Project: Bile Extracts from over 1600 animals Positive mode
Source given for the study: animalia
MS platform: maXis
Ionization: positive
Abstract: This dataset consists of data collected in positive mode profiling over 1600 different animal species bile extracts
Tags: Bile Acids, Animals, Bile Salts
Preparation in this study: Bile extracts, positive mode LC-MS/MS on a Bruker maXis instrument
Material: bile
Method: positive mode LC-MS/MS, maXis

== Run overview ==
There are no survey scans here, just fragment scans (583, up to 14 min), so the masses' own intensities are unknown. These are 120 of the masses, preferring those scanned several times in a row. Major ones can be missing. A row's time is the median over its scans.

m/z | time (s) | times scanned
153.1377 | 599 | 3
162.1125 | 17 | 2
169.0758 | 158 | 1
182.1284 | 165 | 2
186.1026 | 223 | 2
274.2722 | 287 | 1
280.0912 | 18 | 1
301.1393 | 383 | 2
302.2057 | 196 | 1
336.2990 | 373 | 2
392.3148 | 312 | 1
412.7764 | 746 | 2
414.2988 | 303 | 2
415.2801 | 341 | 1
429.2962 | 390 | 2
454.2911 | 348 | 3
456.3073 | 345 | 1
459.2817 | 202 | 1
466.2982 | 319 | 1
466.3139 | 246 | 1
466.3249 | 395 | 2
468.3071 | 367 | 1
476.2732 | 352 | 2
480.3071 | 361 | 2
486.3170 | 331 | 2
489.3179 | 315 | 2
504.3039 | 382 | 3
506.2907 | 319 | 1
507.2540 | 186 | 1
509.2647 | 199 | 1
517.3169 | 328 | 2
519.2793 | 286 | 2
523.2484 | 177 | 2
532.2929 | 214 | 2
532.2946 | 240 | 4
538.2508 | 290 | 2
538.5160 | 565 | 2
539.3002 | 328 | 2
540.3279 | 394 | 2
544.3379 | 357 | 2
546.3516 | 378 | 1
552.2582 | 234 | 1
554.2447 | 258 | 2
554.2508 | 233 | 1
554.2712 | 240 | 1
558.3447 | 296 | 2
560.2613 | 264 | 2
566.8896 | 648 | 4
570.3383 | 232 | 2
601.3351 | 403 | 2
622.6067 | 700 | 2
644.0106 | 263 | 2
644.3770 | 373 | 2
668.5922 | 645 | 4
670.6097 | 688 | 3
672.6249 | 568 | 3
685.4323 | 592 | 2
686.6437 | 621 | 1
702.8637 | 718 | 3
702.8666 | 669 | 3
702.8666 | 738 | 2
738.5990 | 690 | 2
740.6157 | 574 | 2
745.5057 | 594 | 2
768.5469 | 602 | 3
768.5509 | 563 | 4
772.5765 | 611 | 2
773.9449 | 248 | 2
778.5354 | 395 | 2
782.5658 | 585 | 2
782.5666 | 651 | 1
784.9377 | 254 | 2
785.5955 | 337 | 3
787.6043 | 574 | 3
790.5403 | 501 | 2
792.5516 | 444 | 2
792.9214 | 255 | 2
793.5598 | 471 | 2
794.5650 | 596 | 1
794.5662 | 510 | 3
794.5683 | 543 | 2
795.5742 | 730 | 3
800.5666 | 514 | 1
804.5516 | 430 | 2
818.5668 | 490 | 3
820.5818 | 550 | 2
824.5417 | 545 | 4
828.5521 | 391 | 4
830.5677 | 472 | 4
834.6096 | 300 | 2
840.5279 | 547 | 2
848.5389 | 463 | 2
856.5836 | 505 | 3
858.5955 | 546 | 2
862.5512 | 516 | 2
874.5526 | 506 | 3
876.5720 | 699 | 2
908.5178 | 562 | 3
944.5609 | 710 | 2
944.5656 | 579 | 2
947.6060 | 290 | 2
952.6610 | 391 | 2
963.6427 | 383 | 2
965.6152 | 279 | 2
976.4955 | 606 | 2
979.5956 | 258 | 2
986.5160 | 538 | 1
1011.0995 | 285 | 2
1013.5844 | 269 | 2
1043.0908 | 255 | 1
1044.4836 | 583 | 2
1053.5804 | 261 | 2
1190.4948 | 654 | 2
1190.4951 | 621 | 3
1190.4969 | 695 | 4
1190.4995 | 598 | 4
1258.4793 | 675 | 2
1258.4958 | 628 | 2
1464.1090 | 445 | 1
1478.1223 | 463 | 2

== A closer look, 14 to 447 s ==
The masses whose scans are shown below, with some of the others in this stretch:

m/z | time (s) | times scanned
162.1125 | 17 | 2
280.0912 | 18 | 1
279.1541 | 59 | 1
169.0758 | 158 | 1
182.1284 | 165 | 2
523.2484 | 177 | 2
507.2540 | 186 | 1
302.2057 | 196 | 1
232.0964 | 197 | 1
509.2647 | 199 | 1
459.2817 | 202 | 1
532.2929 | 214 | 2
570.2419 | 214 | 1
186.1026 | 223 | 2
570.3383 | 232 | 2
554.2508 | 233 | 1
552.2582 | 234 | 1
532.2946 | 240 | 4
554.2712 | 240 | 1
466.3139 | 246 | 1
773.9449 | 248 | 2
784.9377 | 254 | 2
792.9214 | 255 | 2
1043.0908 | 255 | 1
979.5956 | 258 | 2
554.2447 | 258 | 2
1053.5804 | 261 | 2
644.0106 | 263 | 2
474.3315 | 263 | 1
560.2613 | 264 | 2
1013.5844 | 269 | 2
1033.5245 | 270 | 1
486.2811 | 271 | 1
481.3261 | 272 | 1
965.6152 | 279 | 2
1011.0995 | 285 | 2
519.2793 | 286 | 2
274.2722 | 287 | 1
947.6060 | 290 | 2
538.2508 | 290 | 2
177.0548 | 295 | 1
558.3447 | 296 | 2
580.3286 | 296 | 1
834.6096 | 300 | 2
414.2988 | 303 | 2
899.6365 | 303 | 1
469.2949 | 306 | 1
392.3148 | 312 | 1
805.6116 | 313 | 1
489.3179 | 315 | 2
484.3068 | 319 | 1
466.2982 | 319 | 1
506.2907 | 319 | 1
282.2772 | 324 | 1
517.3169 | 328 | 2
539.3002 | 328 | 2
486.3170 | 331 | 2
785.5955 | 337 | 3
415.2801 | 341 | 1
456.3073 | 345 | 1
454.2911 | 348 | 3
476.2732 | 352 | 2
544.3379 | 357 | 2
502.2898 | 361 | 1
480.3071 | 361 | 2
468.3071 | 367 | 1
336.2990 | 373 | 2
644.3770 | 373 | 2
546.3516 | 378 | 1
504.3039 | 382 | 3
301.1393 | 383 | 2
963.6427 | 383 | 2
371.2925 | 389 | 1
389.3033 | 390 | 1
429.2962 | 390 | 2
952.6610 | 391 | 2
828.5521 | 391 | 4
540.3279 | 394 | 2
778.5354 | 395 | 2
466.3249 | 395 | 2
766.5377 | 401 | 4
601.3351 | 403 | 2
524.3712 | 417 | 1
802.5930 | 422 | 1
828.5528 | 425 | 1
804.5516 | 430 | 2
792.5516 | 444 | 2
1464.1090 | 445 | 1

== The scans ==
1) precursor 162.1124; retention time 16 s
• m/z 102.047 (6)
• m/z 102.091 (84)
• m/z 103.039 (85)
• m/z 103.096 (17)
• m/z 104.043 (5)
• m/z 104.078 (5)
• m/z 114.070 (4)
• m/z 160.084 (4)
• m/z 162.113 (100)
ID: Composition C7H16NO3+; not identified further. Class: Organonitrogen compounds.

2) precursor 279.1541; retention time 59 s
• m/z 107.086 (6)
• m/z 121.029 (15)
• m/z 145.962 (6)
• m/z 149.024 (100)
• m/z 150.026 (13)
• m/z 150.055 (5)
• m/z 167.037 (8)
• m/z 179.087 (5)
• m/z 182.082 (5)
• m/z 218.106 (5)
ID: C16H23O4+; most likely C16H22O4 as [M+H]+. No structure assigned. Class: Benzene and substituted derivatives.
Structure candidates for C16H22O4 [M+H]+, most likely first:
0.12 Dibutyl phthalate, CCCCOC(=O)c1ccccc1C(=O)OCCCC
0.88 something else

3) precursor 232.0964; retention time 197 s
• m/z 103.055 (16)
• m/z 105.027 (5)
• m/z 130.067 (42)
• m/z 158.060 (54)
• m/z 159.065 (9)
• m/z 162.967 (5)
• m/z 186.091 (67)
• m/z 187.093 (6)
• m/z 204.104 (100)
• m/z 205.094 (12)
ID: C13H14NO3+; most likely C13H13NO3 as [M+H]+. No structure assigned. Class: Quinolines and derivatives.

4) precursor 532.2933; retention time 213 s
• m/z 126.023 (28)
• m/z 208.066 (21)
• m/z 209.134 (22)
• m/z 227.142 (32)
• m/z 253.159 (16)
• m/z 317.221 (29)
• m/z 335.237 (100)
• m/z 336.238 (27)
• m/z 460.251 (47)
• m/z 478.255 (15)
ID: C26H46NO8S+; most likely C26H45NO8S as [M+H]+. No structure assigned. Class: Steroids and steroid derivatives.
Structure candidates for C26H45NO8S [M+H]+, most likely first:
0.04 CC(CCC(=O)NCCS(=O)(=O)O)C1CCC2(O)C3C(O)CC4CC(O)CC(O)C4(C)C3CCC12C
0.03 CC(CCC(=O)NCCS(=O)(=O)O)C1CCC2C3C(O)C(O)C4CC(O)CCC4(C)C3CC(O)C12C (in silico)
0.03 CC(CCC(=O)NCCS(=O)(=O)O)C1CCC2C3C(O)CC4CC(O)CC(O)C4(C)C3CC(O)C12C (in silico)
0.90 something else

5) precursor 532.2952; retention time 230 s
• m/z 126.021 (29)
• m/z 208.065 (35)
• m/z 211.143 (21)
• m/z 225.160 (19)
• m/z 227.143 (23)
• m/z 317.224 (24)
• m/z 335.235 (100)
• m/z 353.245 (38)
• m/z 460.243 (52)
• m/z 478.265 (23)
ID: C26H46NO8S+; most likely C26H45NO8S as [M+H]+. No structure assigned. Class: Steroids and steroid derivatives.

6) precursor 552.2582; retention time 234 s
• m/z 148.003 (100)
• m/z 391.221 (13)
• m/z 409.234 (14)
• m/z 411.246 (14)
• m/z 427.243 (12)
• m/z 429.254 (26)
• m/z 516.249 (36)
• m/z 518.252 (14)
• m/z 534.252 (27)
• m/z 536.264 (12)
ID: C26H43NNaO8S+; most likely C26H43NO8S as [M+Na]+. No structure assigned. Class: Steroids and steroid derivatives.

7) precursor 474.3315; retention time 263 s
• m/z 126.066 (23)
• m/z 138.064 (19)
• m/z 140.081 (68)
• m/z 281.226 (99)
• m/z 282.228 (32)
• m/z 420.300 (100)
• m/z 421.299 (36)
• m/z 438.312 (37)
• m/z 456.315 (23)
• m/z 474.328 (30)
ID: Tentative composition C27H44N3O4+. This scan alone may not settle the call.

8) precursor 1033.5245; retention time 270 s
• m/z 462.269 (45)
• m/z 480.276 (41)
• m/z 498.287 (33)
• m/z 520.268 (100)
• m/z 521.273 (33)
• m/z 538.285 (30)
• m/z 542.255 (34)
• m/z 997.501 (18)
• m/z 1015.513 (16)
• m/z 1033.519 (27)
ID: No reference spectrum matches. No formula scored well. Neutral losses: H2O to 1015.513, 2 H2O to 997.501.

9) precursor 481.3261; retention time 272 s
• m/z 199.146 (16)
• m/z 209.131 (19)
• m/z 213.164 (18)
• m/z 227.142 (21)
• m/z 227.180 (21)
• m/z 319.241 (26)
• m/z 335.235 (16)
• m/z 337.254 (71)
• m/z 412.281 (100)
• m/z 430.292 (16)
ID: Composition C26H45N2O6+; not identified further. This ion alone may not settle the call.

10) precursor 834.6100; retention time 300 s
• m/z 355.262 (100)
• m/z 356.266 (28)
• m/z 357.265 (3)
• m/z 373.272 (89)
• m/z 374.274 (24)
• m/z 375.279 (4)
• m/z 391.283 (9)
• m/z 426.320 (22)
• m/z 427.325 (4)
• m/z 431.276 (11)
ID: Composition C48H84NO10+; not identified further. Class: Steroids and steroid derivatives.

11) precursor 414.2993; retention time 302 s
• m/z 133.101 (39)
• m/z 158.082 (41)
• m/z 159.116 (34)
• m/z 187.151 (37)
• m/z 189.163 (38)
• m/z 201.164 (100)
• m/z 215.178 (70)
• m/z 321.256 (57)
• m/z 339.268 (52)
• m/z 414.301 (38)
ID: Composition C26H40NO3+; not identified further. Class: Steroids and steroid derivatives.

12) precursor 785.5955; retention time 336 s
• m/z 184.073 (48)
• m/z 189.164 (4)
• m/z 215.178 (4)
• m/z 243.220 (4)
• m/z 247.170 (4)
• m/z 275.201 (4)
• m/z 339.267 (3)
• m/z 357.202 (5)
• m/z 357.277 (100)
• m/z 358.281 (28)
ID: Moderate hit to ChenoDeoxyCholic acid, CC(CCC(=O)O)C1CCC2C3C(O)CC4CC(O)CCC4(C)C3CCC12C; C24H40O4 as [2M+H]+. The formula is firmer than the structure. Ambiguous: Hyodeoxycholic acid (CC(CCC(=O)O)C1CCC2C3CC(O)C4CC(O)CCC4(C)C3CCC12C) fits too. (Lipids and lipid-like molecules / Steroids and steroid derivatives)

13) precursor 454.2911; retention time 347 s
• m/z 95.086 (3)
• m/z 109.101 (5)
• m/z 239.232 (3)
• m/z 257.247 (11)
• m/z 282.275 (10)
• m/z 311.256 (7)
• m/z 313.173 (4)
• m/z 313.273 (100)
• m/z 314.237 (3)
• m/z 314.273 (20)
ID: Fragments are those of a lysophosphatidylethanolamine. Mass fits LPE 16:0, C21H44NO7P, as [M+H]+.

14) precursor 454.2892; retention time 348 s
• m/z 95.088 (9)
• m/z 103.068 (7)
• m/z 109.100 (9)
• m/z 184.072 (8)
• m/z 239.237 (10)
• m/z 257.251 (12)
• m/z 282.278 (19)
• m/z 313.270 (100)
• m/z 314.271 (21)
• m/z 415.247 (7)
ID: Composition C21H45NO7P+; not identified further. Class: Glycerophospholipids.

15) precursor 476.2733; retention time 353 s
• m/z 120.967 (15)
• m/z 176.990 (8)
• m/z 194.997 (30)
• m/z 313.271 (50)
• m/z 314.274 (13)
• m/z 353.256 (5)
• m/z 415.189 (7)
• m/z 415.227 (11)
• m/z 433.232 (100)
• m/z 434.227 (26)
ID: Appears at about the same time as scan 13, and the two masses fit one molecule, C21H44NO7P, as [M+H]+ there and [M+Na]+ here. C21H44NO7P, [M+Na]+: LPE 16:0 or an isomer (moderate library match). Compound class: lysophosphatidylethanolamine.

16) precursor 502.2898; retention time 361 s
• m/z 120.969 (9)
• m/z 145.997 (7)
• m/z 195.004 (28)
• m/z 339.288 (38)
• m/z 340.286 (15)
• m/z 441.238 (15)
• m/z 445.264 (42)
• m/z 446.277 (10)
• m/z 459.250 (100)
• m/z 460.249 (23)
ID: Tentative: LPE 18:1 (C23H46NO7P, [M+Na]+). The chain is known only by its carbons and double bonds. Class: lysophosphatidylethanolamine.

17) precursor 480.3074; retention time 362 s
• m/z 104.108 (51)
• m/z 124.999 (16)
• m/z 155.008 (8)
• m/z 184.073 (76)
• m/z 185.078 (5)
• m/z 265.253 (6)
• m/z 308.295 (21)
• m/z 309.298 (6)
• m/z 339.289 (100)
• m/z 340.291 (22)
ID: Appears at about the same time as scan 16, and the two masses fit one molecule, C23H46NO7P, as [M+Na]+ there and [M+H]+ here. The ion is then C23H47NO7P+.

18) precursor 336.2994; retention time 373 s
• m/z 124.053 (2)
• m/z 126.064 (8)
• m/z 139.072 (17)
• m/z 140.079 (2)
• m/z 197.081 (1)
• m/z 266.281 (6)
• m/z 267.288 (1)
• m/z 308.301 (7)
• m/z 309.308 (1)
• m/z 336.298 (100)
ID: Tentative composition C20H38N3O+. This scan alone may not settle the call.

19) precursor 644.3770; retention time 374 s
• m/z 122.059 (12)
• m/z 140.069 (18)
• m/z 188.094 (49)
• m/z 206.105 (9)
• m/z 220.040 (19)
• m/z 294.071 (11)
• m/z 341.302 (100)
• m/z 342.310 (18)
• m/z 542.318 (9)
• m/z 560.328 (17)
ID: C29H59NO12P+; most likely C29H58NO12P as [M+H]+. No structure assigned. Class: Glycerophospholipids.
Structure candidates for C29H58NO12P [M+H]+, most likely first:
0.32 CCCCCCCCCCCCCCCCCC(=O)OCC(O)COP(=O)(O)OCCNCC1(O)OCC(O)C(O)C1O
0.17 CCCCCCCCCCCCCCCCCC(=O)OC(CO)COP(=O)(O)OCCNCC1(O)OCC(O)C(O)C1O
0.51 something else

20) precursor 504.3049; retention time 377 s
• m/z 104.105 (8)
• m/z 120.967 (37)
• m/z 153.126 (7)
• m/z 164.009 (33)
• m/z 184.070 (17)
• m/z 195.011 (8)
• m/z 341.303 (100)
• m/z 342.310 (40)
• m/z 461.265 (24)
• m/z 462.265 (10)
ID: Probably LPE 18:0, C23H48NO7P, as [M+Na]+.

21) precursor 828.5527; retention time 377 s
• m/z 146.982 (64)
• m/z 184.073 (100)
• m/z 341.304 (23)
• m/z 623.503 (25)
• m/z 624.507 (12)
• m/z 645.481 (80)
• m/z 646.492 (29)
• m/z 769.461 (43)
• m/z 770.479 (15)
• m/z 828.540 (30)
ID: A weak lead: PC 40:9, C48H78NO8P, [M+H]+.

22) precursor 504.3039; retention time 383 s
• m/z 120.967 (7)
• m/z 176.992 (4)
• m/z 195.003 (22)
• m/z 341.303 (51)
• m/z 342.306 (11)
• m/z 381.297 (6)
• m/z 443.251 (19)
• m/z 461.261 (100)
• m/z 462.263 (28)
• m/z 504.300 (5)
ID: LPE 18:0, C23H48NO7P, [M+Na]+ (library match). The spectrum gives chain length, not branching or attachment site. Class: lysophosphatidylethanolamine.

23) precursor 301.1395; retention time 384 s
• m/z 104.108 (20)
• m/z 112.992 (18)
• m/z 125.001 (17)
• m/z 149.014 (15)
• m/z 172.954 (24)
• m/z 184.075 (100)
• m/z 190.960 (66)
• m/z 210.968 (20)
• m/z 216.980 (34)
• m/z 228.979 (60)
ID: Probably not a sample metabolite as such: calcium adduct ion, CaC10H26N2O4Na+.

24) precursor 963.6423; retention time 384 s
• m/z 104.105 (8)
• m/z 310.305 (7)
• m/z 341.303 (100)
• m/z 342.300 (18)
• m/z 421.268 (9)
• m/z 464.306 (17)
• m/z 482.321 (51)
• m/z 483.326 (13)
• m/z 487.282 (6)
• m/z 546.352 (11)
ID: Appears at about the same time as scan 20, and the two masses fit one molecule, C23H48NO7P, as [M+Na]+ there and [2M+H]+ here. So this ion is probably C46H97N2O14P2+.

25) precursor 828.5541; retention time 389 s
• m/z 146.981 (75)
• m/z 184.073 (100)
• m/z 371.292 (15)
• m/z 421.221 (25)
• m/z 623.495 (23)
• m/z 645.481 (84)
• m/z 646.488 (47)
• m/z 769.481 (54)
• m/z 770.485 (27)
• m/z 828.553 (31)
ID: Composition C46H80NNaO8P+; not identified further. Class: Glycerophospholipids. This scan alone may not settle the call.

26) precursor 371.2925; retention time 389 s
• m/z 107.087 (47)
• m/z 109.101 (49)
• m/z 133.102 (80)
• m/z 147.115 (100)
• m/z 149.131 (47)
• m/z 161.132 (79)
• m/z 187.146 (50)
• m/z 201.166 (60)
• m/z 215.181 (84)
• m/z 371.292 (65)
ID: Composition C25H39O2+; not identified further. Class: Steroids and steroid derivatives.

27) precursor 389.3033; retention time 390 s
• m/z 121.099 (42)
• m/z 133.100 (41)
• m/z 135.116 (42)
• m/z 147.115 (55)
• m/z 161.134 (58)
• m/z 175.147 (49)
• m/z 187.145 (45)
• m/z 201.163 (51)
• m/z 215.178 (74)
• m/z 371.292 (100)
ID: Composition C25H41O3+; not identified further. Class: Steroids and steroid derivatives.
Structure candidates for C25H42O4 [M+H-H2O]+, most likely first:
0.23 Methyl Deoxycholate, COC(=O)CCC(C)C1CCC2C3CCC4CC(O)CCC4(C)C3CC(O)C12C
0.03 COC1CCC2(C)C(CCC3C2CC(O)C2(C)C(C(C)CCC(=O)O)CCC32)C1
0.74 something else

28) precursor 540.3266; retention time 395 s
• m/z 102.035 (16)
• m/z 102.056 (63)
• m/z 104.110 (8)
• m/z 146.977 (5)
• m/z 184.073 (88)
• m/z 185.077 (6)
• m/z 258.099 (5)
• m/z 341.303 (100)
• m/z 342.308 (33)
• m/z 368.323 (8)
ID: Tentative composition C25H51NO9P+. This scan alone may not settle the call.
Structure candidates for C25H50NO9P [M+H]+, most likely first:
0.26 CCCCCCCCCCCCCCCCCC(=O)OCC(O)COP(=O)(O)OCC(NC)C(=O)O
0.16 CCCCCCCCCCCCCCCCCC(=O)OCC(O)COP(=O)(O)OCC(N)C(=O)OC
0.15 CCCCCCCCCCCCCCCCCC(=O)OCC(O)COP(=O)(O)OC(C)C(N)C(=O)O
0.43 something else

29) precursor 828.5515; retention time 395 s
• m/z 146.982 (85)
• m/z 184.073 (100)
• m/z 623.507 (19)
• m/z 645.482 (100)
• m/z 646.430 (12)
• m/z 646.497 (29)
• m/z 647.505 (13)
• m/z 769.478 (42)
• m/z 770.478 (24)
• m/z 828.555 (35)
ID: Tentative composition C46H80NNaO8P+.

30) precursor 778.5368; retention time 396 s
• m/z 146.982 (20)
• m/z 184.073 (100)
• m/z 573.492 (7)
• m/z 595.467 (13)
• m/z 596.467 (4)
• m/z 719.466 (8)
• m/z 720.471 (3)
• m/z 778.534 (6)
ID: [M+H]+ of PC 36:6, C44H76NO8P.

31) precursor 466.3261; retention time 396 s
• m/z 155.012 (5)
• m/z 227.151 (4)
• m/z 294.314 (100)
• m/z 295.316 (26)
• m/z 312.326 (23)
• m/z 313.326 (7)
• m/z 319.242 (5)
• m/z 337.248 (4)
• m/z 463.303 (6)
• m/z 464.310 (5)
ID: C23H49NO6P+; most likely C23H48NO6P as [M+H]+. No structure assigned. Class: Glycerophospholipids.
Structure candidates for C23H48NO6P [M+H]+, most likely first:
0.09 CCCCCCCCC=CCCCCCCCCNCCOP(=O)(O)OCC(O)CO (in silico)
0.91 something else

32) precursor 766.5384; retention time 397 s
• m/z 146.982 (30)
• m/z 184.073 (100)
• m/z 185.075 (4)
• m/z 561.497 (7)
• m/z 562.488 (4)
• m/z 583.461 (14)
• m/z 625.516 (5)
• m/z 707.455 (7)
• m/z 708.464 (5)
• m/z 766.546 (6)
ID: Composition C43H77NO8P+; not identified further. Class: Glycerophospholipids. This scan alone may not settle the call.

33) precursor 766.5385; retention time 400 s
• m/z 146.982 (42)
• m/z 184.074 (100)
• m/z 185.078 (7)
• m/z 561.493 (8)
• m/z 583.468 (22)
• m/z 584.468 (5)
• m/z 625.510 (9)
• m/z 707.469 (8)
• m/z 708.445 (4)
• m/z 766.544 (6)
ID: C43H77NO8P+; most likely C43H76NO8P as [M+H]+. No structure assigned. Class: Glycerophospholipids. This scan alone may not settle the call.

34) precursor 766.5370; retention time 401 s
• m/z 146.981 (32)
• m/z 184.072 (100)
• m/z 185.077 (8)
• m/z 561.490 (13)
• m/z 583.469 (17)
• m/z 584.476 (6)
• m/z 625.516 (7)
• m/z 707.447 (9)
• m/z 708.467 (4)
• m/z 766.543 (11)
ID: Composition C43H77NO8P+; not identified further. Class: Glycerophospholipids. This scan alone may not settle the call.

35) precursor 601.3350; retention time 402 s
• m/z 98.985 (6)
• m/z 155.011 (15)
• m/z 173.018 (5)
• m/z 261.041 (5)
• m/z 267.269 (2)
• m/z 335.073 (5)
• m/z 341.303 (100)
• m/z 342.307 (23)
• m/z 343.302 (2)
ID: Probably LPI 18:0, C27H53O12P, as [M+H]+.

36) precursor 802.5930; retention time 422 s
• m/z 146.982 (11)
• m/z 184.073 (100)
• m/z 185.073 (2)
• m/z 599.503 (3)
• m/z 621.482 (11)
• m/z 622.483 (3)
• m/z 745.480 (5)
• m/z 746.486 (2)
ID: [M+H]+ of PC 36:2;O, C44H84NO9P.

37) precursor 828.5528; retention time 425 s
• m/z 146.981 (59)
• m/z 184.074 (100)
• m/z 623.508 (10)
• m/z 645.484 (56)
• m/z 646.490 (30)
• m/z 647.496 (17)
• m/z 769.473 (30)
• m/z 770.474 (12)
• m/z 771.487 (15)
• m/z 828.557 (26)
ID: Composition C46H80NNaO8P+; not identified further. Class: Glycerophospholipids.

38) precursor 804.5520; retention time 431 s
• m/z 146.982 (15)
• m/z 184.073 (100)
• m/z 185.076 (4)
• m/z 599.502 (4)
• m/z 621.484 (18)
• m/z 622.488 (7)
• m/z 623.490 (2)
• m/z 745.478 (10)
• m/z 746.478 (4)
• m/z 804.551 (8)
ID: [M+H]+ of PC 38:7, C46H78NO8P.

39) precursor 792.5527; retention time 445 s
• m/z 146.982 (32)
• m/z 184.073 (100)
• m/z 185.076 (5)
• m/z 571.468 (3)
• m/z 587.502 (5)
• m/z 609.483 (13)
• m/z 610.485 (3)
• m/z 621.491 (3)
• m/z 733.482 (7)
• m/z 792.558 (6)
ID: Tentative composition C45H79NO8P+.

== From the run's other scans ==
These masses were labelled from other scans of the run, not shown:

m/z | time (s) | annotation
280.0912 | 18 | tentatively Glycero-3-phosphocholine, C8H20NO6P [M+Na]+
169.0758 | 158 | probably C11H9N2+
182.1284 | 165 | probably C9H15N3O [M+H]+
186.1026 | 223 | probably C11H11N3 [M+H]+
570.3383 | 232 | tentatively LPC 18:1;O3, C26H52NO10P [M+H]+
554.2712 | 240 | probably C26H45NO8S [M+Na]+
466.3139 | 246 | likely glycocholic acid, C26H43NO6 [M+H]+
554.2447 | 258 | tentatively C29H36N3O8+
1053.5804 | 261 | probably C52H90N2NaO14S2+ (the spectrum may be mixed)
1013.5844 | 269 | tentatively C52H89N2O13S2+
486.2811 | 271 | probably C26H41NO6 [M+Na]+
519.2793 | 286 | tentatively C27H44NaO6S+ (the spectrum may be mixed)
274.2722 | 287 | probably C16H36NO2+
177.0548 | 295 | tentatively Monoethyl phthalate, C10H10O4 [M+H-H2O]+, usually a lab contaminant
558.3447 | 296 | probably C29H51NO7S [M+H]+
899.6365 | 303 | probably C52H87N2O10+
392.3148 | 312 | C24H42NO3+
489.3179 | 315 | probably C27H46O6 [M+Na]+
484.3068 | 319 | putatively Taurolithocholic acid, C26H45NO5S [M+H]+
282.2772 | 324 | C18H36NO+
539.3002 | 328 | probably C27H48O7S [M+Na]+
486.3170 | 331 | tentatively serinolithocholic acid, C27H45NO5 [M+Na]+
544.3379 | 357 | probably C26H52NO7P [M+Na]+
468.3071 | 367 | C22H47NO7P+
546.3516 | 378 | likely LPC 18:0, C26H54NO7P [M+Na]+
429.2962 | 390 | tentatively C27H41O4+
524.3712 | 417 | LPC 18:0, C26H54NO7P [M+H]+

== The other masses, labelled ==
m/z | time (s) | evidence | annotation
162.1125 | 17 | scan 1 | C7H16NO3+
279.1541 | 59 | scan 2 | probably C16H22O4 [M+H]+
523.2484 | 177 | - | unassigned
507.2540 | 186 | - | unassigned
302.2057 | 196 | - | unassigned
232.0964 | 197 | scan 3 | probably C13H13NO3 [M+H]+
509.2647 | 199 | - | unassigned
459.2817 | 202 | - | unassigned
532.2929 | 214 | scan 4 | probably C26H45NO8S [M+H]+
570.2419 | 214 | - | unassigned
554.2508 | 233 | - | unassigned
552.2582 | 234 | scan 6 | probably C26H43NO8S [M+Na]+
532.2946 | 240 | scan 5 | probably C26H45NO8S [M+H]+
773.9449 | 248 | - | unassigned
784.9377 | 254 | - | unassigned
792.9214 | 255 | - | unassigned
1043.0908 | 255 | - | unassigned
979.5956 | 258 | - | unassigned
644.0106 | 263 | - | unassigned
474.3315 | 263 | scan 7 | tentatively C27H44N3O4+
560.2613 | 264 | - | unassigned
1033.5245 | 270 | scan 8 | unassigned
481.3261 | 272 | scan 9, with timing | probably [M+NH4]+ of the molecule that gives 486.2811 (C26H41NO6)
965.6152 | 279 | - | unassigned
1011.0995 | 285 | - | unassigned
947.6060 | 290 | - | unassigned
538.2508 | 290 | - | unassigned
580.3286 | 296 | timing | probably [M+Na]+ of the molecule that gives 558.3447 (C29H51NO7S)
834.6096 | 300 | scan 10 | C48H84NO10+
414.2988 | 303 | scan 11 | C26H40NO3+
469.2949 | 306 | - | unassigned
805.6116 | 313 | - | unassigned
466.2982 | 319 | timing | probably [M+H-H2O]+ of the molecule that gives 484.3068 (putatively Taurolithocholic acid)
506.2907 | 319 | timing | probably [M+Na]+ of the molecule that gives 484.3068 (putatively Taurolithocholic acid)
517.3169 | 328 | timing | probably [M+H]+ of the molecule that gives 539.3002 (C27H48O7S)
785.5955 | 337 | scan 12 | tentatively ChenoDeoxyCholic acid or an isomer, C24H40O4 [2M+H]+
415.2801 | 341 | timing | probably [M+Na]+ of the molecule that gives 785.5955 (tentatively ChenoDeoxyCholic acid or an isomer)
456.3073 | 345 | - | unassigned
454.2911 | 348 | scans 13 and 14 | LPE 16:0, C21H44NO7P [M+H]+
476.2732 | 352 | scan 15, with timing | probably [M+Na]+ of the molecule that gives 454.2911 (LPE 16:0)
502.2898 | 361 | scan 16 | tentatively LPE 18:1 or an isomer, C23H46NO7P [M+Na]+
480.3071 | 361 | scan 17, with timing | probably [M+H]+ of the molecule that gives 502.2898 (tentatively LPE 18:1 or an isomer)
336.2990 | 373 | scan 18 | tentatively C20H38N3O+
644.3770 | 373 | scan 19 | probably C29H58NO12P [M+H]+
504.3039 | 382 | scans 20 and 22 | likely LPE 18:0, C23H48NO7P [M+Na]+
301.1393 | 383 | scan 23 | probably a calcium adduct ion
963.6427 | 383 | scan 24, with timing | probably [2M+H]+ of the molecule that gives 504.3039 (likely LPE 18:0)
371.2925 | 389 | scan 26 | C25H39O2+
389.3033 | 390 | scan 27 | C25H41O3+
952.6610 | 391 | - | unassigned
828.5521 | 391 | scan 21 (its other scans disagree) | tentatively PC 40:9, C48H78NO8P [M+H]+
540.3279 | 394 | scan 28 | tentatively C25H51NO9P+
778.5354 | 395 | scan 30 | PC 36:6, C44H76NO8P [M+H]+
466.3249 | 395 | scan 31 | probably C23H48NO6P [M+H]+
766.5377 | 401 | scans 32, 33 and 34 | probably C43H76NO8P [M+H]+
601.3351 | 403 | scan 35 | likely LPI 18:0, C27H53O12P [M+H]+
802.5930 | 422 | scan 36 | PC 36:2;O, C44H84NO9P [M+H]+
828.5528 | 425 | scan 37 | C46H80NNaO8P+
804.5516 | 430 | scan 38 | PC 38:7, C46H78NO8P [M+H]+
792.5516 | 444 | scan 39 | tentatively C45H79NO8P+
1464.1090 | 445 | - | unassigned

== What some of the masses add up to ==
- At 271 s, 2 masses probably come from one molecule, C26H41NO6: 486.2811 [M+Na]+ and 481.3261 [M+NH4]+.
- At 296 s, 2 masses probably come from one molecule, C29H51NO7S: 558.3447 [M+H]+ and 580.3286 [M+Na]+.
- At 319 s, 3 masses probably come from one molecule, putatively Taurolithocholic acid (C26H45NO5S): 484.3068 [M+H]+, 506.2907 [M+Na]+ and 466.2982 [M+H-H2O]+.
- At 328 s, 2 masses probably come from one molecule, C27H48O7S: 539.3002 [M+Na]+ and 517.3169 [M+H]+.
- At 337 s, 2 masses probably come from one molecule, tentatively ChenoDeoxyCholic acid or an isomer (C24H40O4): 785.5955 [2M+H]+ and 415.2801 [M+Na]+.
- At 348 s, 2 masses probably come from one molecule, LPE 16:0 (C21H44NO7P): 454.2911 [M+H]+ and 476.2732 [M+Na]+.
- At 361 s, 2 masses probably come from one molecule, tentatively LPE 18:1 or an isomer (C23H46NO7P): 502.2898 [M+Na]+ and 480.3071 [M+H]+.
- At 382 s, 2 masses probably come from one molecule, likely LPE 18:0 (C23H48NO7P): 504.3039 [M+Na]+ and 963.6427 [2M+H]+.